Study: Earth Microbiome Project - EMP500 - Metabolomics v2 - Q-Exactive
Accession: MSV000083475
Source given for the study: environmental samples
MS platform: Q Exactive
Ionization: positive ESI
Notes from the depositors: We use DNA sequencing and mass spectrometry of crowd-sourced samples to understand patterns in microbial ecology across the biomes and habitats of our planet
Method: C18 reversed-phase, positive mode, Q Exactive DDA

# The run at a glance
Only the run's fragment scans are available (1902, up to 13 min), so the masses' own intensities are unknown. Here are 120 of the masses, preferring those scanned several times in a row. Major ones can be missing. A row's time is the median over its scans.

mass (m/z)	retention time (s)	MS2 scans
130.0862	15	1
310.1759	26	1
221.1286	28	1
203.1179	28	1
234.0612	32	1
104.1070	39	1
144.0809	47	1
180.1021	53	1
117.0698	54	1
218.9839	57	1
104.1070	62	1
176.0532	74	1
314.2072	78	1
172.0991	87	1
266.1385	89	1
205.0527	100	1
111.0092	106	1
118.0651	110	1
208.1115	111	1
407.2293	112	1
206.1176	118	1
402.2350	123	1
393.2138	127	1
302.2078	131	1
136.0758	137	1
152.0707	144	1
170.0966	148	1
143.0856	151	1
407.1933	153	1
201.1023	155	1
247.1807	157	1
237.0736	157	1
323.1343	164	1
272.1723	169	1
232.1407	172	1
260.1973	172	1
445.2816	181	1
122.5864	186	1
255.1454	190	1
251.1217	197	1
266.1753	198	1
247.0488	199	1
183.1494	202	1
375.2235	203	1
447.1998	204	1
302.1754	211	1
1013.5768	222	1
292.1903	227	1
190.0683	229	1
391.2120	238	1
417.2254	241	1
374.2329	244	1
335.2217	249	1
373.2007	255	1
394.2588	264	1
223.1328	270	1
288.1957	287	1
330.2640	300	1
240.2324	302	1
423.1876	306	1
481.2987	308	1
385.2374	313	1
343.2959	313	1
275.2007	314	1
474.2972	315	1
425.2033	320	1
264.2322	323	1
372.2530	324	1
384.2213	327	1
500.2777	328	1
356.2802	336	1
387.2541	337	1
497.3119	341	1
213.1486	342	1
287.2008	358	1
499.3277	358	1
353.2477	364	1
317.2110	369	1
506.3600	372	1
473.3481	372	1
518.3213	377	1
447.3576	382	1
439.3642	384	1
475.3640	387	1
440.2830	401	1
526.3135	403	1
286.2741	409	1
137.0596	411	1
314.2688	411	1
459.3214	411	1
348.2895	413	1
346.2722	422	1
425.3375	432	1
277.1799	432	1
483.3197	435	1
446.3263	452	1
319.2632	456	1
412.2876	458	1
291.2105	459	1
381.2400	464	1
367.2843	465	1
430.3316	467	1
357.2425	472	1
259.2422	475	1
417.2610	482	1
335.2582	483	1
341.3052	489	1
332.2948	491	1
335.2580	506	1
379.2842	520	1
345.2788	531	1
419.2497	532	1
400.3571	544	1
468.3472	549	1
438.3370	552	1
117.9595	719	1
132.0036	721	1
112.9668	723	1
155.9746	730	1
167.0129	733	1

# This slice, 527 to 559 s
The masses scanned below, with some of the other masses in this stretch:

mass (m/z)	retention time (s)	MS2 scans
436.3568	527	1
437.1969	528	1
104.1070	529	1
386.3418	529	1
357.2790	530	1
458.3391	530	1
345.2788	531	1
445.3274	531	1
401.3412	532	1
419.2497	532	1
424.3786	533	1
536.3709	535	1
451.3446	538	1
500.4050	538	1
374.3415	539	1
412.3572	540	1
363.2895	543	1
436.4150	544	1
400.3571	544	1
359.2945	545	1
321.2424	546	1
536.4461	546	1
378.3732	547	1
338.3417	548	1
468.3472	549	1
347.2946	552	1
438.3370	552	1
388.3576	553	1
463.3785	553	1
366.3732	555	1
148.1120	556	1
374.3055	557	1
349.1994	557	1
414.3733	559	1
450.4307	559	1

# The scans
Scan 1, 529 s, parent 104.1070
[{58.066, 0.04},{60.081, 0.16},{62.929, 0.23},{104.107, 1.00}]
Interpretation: Tentatively Choline, C[N+](C)(C)CCO (C5H14NO, [M]+).

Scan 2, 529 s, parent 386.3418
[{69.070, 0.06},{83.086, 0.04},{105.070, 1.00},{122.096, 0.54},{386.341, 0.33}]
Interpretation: A weak lead: FA 18:1 amide of phenethylamine, C26H43NO, [M+H]+.
Peaks:
  m/z 69.070 C5H9+
  m/z 83.086 C6H11+
  m/z 105.070 C8H9+
  m/z 122.096 C8H12N+
  m/z 386.341 C26H44NO+ precursor

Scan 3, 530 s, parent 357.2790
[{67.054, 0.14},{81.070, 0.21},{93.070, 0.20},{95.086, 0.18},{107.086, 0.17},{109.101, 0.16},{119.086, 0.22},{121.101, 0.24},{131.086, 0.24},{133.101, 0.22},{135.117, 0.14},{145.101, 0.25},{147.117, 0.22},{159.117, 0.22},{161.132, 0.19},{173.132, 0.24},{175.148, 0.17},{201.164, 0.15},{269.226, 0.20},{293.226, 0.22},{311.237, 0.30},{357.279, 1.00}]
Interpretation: Ion formula C24H37O2+; adduct and structure open.
Peaks:
  m/z 67.054 C5H7+
  m/z 81.070 C6H9+
  m/z 93.070 C7H9+
  m/z 95.086 C7H11+
  m/z 107.086 C8H11+
  m/z 109.101 C8H13+
  m/z 119.086 C9H11+
  m/z 121.101 C9H13+
  m/z 131.086 C10H11+
  m/z 133.101 C10H13+
  m/z 135.117 C10H15+
  m/z 145.101 C11H13+
  m/z 147.117 C11H15+
  m/z 159.117 C12H15+ (loss of C12H22O2)
  m/z 161.132 C12H17+ (loss of C12H20O2)
  m/z 173.132 C13H17+ (loss of C11H20O2)
  m/z 175.148 C13H19+ (loss of C11H18O2)
  m/z 201.164 C15H21+ (loss of C9H16O2)
  m/z 269.226 C20H29+ (loss of C4H8O2)
  m/z 293.226 C22H29+
  m/z 311.237 C22H31O+ (loss of C2H6O)
  m/z 357.279 C24H37O2+ precursor

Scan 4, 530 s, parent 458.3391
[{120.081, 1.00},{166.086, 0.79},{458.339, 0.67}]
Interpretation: C30H45NNaO+; most likely C30H45NO as [M+Na]+. No structure assigned. Another ion of the same compound would help confirm this.
Peaks:
  m/z 120.081 C8H10N+
  m/z 458.339 C30H45NNaO+ precursor

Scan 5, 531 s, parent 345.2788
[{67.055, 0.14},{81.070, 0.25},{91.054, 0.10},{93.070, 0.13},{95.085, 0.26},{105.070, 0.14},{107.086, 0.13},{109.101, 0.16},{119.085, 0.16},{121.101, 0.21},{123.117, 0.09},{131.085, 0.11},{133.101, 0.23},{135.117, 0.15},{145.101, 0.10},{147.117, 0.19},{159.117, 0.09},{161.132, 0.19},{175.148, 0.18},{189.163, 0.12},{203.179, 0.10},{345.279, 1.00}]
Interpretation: A weak lead: FA 22:4;O methyl ester, C23H38O3, [M+H-H2O]+.
Peaks:
  m/z 67.055 C5H7+
  m/z 81.070 C6H9+
  m/z 91.054 C7H7+
  m/z 93.070 C7H9+
  m/z 95.085 C7H11+
  m/z 105.070 C8H9+
  m/z 107.086 C8H11+
  m/z 109.101 C8H13+
  m/z 119.085 C9H11+
  m/z 121.101 C9H13+
  m/z 123.117 C9H15+
  m/z 131.085 C10H11+
  m/z 133.101 C10H13+
  m/z 135.117 C10H15+
  m/z 145.101 C11H13+
  m/z 147.117 C11H15+ (loss of C12H22O2)
  m/z 159.117 C12H15+ (loss of C11H22O2)
  m/z 161.132 C12H17+ (loss of C11H20O2)
  m/z 175.148 C13H19+ (loss of C10H18O2)
  m/z 189.163 C14H21+ (loss of C9H16O2)
  m/z 203.179 C15H23+ (loss of C8H14O2)
  m/z 345.279 C23H37O2+ precursor

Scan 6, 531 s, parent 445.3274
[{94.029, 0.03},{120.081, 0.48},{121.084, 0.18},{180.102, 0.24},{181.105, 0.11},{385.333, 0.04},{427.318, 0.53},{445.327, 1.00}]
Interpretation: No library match. No formula scored well. Fragments with one fitting formula: 120.081 C8H10N+, 94.029 C5H4NO+. Possible markers: 120.081 (phenylalanine immonium).

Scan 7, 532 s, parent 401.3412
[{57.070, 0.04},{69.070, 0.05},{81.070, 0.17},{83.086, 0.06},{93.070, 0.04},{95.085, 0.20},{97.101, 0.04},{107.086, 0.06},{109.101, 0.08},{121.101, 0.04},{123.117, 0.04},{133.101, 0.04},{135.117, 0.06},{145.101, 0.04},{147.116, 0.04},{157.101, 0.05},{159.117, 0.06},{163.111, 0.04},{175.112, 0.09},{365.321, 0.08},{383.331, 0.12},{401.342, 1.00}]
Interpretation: [M+H]+ of 7-Oxocholesterol (C27H44O2); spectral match. CC(C)CCCC(C)C1CCC2C3C(=O)C=C4CC(O)CCC4(C)C3CCC12C A positional isomer or stereoisomer could give the same spectrum.
Peaks:
  m/z 57.070 C4H9+
  m/z 69.070 C5H9+
  m/z 81.070 C6H9+
  m/z 83.086 C6H11+
  m/z 93.070 C7H9+
  m/z 95.085 C7H11+
  m/z 107.086 C8H11+
  m/z 109.101 C8H13+
  m/z 121.101 C9H13+
  m/z 123.117 C9H15+
  m/z 133.101 C10H13+
  m/z 135.117 C10H15+
  m/z 145.101 C11H13+
  m/z 147.116 C11H15+
  m/z 157.101 C12H13+
  m/z 159.117 C12H15+
  m/z 163.111 C11H15O+
  m/z 175.112 C12H15O+
  m/z 365.321 C27H41+ (loss of 2 H2O)
  m/z 383.331 C27H43O+ (loss of H2O)
  m/z 401.342 C27H45O2+ precursor

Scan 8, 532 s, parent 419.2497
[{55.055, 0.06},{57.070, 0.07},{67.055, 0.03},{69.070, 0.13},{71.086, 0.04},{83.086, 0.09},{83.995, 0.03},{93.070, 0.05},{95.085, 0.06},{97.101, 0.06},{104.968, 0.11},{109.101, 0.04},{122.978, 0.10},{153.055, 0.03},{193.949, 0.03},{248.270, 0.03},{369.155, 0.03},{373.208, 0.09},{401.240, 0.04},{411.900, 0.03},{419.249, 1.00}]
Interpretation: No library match. No formula scored well. Mass differences fit H2O to 401.240, C2H6O to 373.208. Fragments with one fitting formula: 153.055 C8H9O3+, 109.101 C8H13+, 97.101 C7H13+, 95.085 C7H11+, 93.070 C7H9+, 83.086 C6H11+, 71.086 C5H11+, 69.070 C5H9+, 67.055 C5H7+, 57.070 C4H9+, 55.055 C4H7+.

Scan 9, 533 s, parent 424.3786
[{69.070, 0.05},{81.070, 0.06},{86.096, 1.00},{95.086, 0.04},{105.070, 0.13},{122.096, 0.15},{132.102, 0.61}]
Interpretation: C26H50NO3+; most likely C26H49NO3 as [M+H]+. No structure assigned. Class: Carboxylic acids and derivatives.
Peaks:
  m/z 69.070 C5H9+
  m/z 81.070 C6H9+
  m/z 86.096 C5H12N+
  m/z 95.086 C7H11+
  m/z 105.070 C8H9+
  m/z 122.096 C8H12N+
  m/z 132.102 C6H14NO2+

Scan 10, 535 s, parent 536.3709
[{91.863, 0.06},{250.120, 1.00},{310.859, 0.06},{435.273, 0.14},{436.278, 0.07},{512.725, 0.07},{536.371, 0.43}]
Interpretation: Tentative composition C32H51NNaO4+. Another ion of the same compound would help confirm this.
Peaks:
  m/z 250.120 C15H17NNaO+
  m/z 536.371 C32H51NNaO4+ precursor

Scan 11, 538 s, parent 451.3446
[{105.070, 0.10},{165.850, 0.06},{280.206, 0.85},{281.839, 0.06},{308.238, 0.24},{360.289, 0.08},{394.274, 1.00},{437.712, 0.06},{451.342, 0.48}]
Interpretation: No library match. Tentative formulas, best first: C26H48N2O2P+ 0.09. Fragments with one fitting formula: 105.070 C8H9+.

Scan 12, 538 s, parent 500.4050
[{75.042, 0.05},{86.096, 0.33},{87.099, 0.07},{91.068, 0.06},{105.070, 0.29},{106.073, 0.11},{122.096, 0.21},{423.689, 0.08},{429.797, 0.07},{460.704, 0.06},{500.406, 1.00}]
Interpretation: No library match. No formula scored well. Fragments with one fitting formula: 122.096 C8H12N+, 105.070 C8H9+, 86.096 C5H12N+. Possible markers: 86.096 (leucine or isoleucine immonium).

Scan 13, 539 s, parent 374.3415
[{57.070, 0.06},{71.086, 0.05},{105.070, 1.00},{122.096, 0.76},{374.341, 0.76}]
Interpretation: C25H44NO+; most likely C25H43NO as [M+H]+. No structure assigned. Class: Fatty Acyls.
Peaks:
  m/z 57.070 C4H9+
  m/z 71.086 C5H11+
  m/z 105.070 C8H9+
  m/z 122.096 C8H12N+
  m/z 374.341 C25H44NO+ precursor

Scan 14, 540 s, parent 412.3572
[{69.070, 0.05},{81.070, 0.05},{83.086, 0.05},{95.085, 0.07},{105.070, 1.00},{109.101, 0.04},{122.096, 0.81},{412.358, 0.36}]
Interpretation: Ion formula C28H46NO+; adduct and structure open. Class: Fatty Acyls.
Peaks:
  m/z 69.070 C5H9+
  m/z 81.070 C6H9+
  m/z 83.086 C6H11+
  m/z 95.085 C7H11+
  m/z 105.070 C8H9+
  m/z 109.101 C8H13+
  m/z 122.096 C8H12N+
  m/z 412.358 C28H46NO+ precursor

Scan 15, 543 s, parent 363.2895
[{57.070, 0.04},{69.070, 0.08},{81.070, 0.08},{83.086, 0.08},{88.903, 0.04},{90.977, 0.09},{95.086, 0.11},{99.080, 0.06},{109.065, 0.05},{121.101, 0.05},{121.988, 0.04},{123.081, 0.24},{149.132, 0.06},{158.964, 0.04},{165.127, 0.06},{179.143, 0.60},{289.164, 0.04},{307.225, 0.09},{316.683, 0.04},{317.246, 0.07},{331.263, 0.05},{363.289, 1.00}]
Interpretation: [M+H]+ of C23H38O3; a weak lead is methyl 11-(3,4-dimethyl-5-pentylfuran-2-yl)undec-10-enoate, CCCCCc1oc(C=CCCCCCCCCC(=O)OC)c(C)c1C or something close to it. Class: Fatty Acyls.
Peaks:
  m/z 57.070 C4H9+
  m/z 69.070 C5H9+
  m/z 81.070 C6H9+
  m/z 83.086 C6H11+
  m/z 95.086 C7H11+
  m/z 99.080 C6H11O+
  m/z 109.065 C7H9O+
  m/z 121.101 C9H13+
  m/z 123.081 C8H11O+
  m/z 149.132 C11H17+
  m/z 165.127 C11H17O+ (loss of C12H22O2)
  m/z 179.143 C12H19O+ (loss of C11H20O2)
  m/z 331.263 C22H35O2+ (loss of CH4O)
  m/z 363.289 C23H39O3+ precursor

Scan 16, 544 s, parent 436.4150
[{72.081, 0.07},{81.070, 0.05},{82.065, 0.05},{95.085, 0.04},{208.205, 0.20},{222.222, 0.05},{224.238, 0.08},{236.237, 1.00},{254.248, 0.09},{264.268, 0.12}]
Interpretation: Ion formula C28H54NO2+; adduct and structure open.
Peaks:
  m/z 72.081 C4H10N+
  m/z 81.070 C6H9+
  m/z 82.065 C5H8N+
  m/z 95.085 C7H11+
  m/z 208.205 C14H26N+
  m/z 222.222 C15H28N+
  m/z 224.238 C15H30N+
  m/z 236.237 C16H30N+
  m/z 254.248 C16H32NO+ (loss of C12H22O)
  m/z 264.268 C18H34N+ (loss of C10H20O2)

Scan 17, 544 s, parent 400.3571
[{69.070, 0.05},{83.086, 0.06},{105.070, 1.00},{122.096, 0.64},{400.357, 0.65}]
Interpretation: C27H46NO+; most likely C27H45NO as [M+H]+. No structure assigned.
Peaks:
  m/z 69.070 C5H9+
  m/z 83.086 C6H11+
  m/z 105.070 C8H9+
  m/z 122.096 C8H12N+
  m/z 400.357 C27H46NO+ precursor

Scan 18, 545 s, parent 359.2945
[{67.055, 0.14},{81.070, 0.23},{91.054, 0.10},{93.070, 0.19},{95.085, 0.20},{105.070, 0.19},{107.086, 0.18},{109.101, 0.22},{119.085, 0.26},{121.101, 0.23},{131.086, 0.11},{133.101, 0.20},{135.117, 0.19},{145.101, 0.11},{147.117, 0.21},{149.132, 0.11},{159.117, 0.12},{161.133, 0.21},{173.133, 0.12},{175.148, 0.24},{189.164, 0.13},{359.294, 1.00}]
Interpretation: Ion formula C24H39O2+; adduct and structure open.
Peaks:
  m/z 67.055 C5H7+
  m/z 81.070 C6H9+
  m/z 91.054 C7H7+
  m/z 93.070 C7H9+
  m/z 95.085 C7H11+
  m/z 105.070 C8H9+
  m/z 107.086 C8H11+
  m/z 109.101 C8H13+
  m/z 119.085 C9H11+
  m/z 121.101 C9H13+
  m/z 131.086 C10H11+
  m/z 133.101 C10H13+
  m/z 135.117 C10H15+
  m/z 145.101 C11H13+
  m/z 147.117 C11H15+
  m/z 149.132 C11H17+
  m/z 159.117 C12H15+
  m/z 161.133 C12H17+ (loss of C12H22O2)
  m/z 173.133 C13H17+ (loss of C11H22O2)
  m/z 175.148 C13H19+ (loss of C11H20O2)
  m/z 189.164 C14H21+ (loss of C10H18O2)
  m/z 359.294 C24H39O2+ precursor

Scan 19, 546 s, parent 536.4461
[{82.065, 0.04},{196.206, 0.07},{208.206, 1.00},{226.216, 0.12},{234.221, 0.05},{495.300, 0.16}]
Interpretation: Ion formula C36H58NO2+; adduct and structure open. Class: Fatty Acyls.
Peaks:
  m/z 82.065 C5H8N+
  m/z 196.206 C13H26N+
  m/z 208.206 C14H26N+
  m/z 226.216 C14H28NO+
  m/z 234.221 C16H28N+

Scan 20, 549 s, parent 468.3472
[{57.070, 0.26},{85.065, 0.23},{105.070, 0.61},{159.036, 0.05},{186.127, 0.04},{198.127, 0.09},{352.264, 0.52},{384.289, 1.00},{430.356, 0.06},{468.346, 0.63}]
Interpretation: Tentative composition C30H46NO3+.
Peaks:
  m/z 57.070 C4H9+
  m/z 85.065 C5H9O+
  m/z 105.070 C8H9+
  m/z 198.127 C14H16N+
  m/z 352.264 C24H34NO+ (loss of C6H12O2)
  m/z 384.289 C25H38NO2+ (loss of C5H8O)
  m/z 468.346 C30H46NO3+ precursor

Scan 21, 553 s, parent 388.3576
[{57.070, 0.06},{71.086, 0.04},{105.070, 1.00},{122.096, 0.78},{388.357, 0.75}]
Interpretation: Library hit: CCCCCCCCCCCCCCCCCC(=O)NCCc1ccccc1; C26H45NO; [M+H]+. Chain isomers are possible.
Peaks:
  m/z 57.070 C4H9+
  m/z 71.086 C5H11+
  m/z 105.070 C8H9+
  m/z 122.096 C8H12N+
  m/z 388.357 C26H46NO+ precursor

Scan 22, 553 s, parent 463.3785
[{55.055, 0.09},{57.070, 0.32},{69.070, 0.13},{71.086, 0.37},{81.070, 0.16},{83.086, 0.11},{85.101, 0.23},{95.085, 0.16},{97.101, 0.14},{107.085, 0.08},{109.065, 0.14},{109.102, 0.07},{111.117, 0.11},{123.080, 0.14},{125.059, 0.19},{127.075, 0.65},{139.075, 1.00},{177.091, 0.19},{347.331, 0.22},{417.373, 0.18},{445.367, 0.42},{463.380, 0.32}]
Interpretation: Ion formula C29H51O4+; adduct and structure open.
Peaks:
  m/z 55.055 C4H7+
  m/z 57.070 C4H9+
  m/z 69.070 C5H9+
  m/z 71.086 C5H11+
  m/z 81.070 C6H9+
  m/z 83.086 C6H11+
  m/z 85.101 C6H13+
  m/z 95.085 C7H11+
  m/z 97.101 C7H13+
  m/z 107.085 C8H11+
  m/z 109.065 C7H9O+
  m/z 109.102 C8H13+
  m/z 111.117 C8H15+
  m/z 123.080 C8H11O+
  m/z 125.059 C7H9O2+
  m/z 127.075 C7H11O2+
  m/z 139.075 C8H11O2+
  m/z 177.091 C11H13O2+
  m/z 347.331 C24H43O+ (loss of C5H8O3)
  m/z 417.373 C28H49O2+ (loss of CH2O2)
  m/z 445.367 C29H49O3+ (loss of H2O)
  m/z 463.380 C29H51O4+ precursor

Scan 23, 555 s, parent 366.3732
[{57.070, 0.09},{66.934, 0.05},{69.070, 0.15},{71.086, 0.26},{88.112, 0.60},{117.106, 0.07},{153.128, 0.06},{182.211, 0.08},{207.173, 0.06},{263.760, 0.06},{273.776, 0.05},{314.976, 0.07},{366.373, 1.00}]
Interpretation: Ion formula C24H48NO+; adduct and structure open.
Peaks:
  m/z 57.070 C4H9+
  m/z 69.070 C5H9+
  m/z 71.086 C5H11+
  m/z 88.112 C5H14N+
  m/z 153.128 C10H17O+
  m/z 366.373 C24H48NO+ precursor

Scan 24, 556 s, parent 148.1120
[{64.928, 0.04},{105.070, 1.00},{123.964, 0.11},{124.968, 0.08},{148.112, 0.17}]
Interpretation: Ion formula C10H14N+; adduct and structure open.
Peaks:
  m/z 105.070 C8H9+ (loss of C2H5N)
  m/z 148.112 C10H14N+ precursor

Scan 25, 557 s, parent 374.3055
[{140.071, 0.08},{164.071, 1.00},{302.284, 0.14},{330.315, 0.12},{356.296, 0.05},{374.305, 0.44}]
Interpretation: Ion formula C24H40NO2+; adduct and structure open.
Peaks:
  m/z 140.071 C7H10NO2+
  m/z 164.071 C9H10NO2+
  m/z 302.284 C21H36N+ (loss of C3H4O2)
  m/z 330.315 C23H40N+ (loss of CO2)
  m/z 374.305 C24H40NO2+ precursor

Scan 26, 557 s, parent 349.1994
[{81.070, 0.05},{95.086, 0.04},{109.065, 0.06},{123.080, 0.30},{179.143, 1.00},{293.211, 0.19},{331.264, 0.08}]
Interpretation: C18H30NaO5+; most likely C18H30O5 as [M+Na]+. No structure assigned.
Peaks:
  m/z 81.070 C6H9+
  m/z 95.086 C7H11+
  m/z 109.065 C7H9O+
  m/z 123.080 C8H11O+
  m/z 179.143 C12H19O+ (loss of C6H11NaO4)

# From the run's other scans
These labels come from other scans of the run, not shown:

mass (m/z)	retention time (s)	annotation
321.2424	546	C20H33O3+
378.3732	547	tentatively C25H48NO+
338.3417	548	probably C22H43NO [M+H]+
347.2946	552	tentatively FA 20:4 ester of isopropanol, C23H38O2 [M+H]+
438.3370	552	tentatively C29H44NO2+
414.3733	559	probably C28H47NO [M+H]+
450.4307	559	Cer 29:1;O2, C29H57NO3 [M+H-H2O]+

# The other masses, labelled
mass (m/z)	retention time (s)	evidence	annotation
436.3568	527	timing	probably [M+H]+ of the molecule that gives 458.3391 (C30H45NO)
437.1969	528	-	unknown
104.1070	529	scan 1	tentatively Choline, C5H14NO [M]+
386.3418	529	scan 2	tentatively FA 18:1 amide of phenethylamine, C26H43NO [M+H]+
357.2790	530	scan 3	C24H37O2+
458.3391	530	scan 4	probably C30H45NO [M+Na]+
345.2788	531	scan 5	tentatively FA 22:4;O methyl ester, C23H38O3 [M+H-H2O]+
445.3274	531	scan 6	unknown
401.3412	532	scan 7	putatively 7-Oxocholesterol, C27H44O2 [M+H]+
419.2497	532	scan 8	unknown
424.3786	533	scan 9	probably C26H49NO3 [M+H]+
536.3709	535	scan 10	tentatively C32H51NNaO4+
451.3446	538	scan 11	unknown
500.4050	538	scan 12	unknown
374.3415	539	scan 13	probably C25H43NO [M+H]+
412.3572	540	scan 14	C28H46NO+
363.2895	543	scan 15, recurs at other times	tentatively methyl 11-(3,4-dimethyl-5-pentylfuran-2-yl)undec-10-enoate or an isomer, C23H38O3 [M+H]+ (perhaps background, or a peak's tail)
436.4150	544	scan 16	C28H54NO2+
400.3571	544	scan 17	probably C27H45NO [M+H]+
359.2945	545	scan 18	C24H39O2+
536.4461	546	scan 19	C36H58NO2+
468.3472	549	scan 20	tentatively C30H46NO3+
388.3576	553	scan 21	putatively CCCCCCCCCCCCCCCCCC(=O)NCCc1ccccc1 or an isomer, C26H45NO [M+H]+
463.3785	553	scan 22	C29H51O4+
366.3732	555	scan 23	C24H48NO+
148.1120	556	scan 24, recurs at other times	C10H14N+ (perhaps background, or a peak's tail)
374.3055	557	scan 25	C24H40NO2+
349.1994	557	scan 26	probably C18H30O5 [M+Na]+

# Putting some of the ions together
- At 530 s, 2 masses probably come from one molecule, C30H45NO: 458.3391 [M+Na]+ and 436.3568 [M+H]+.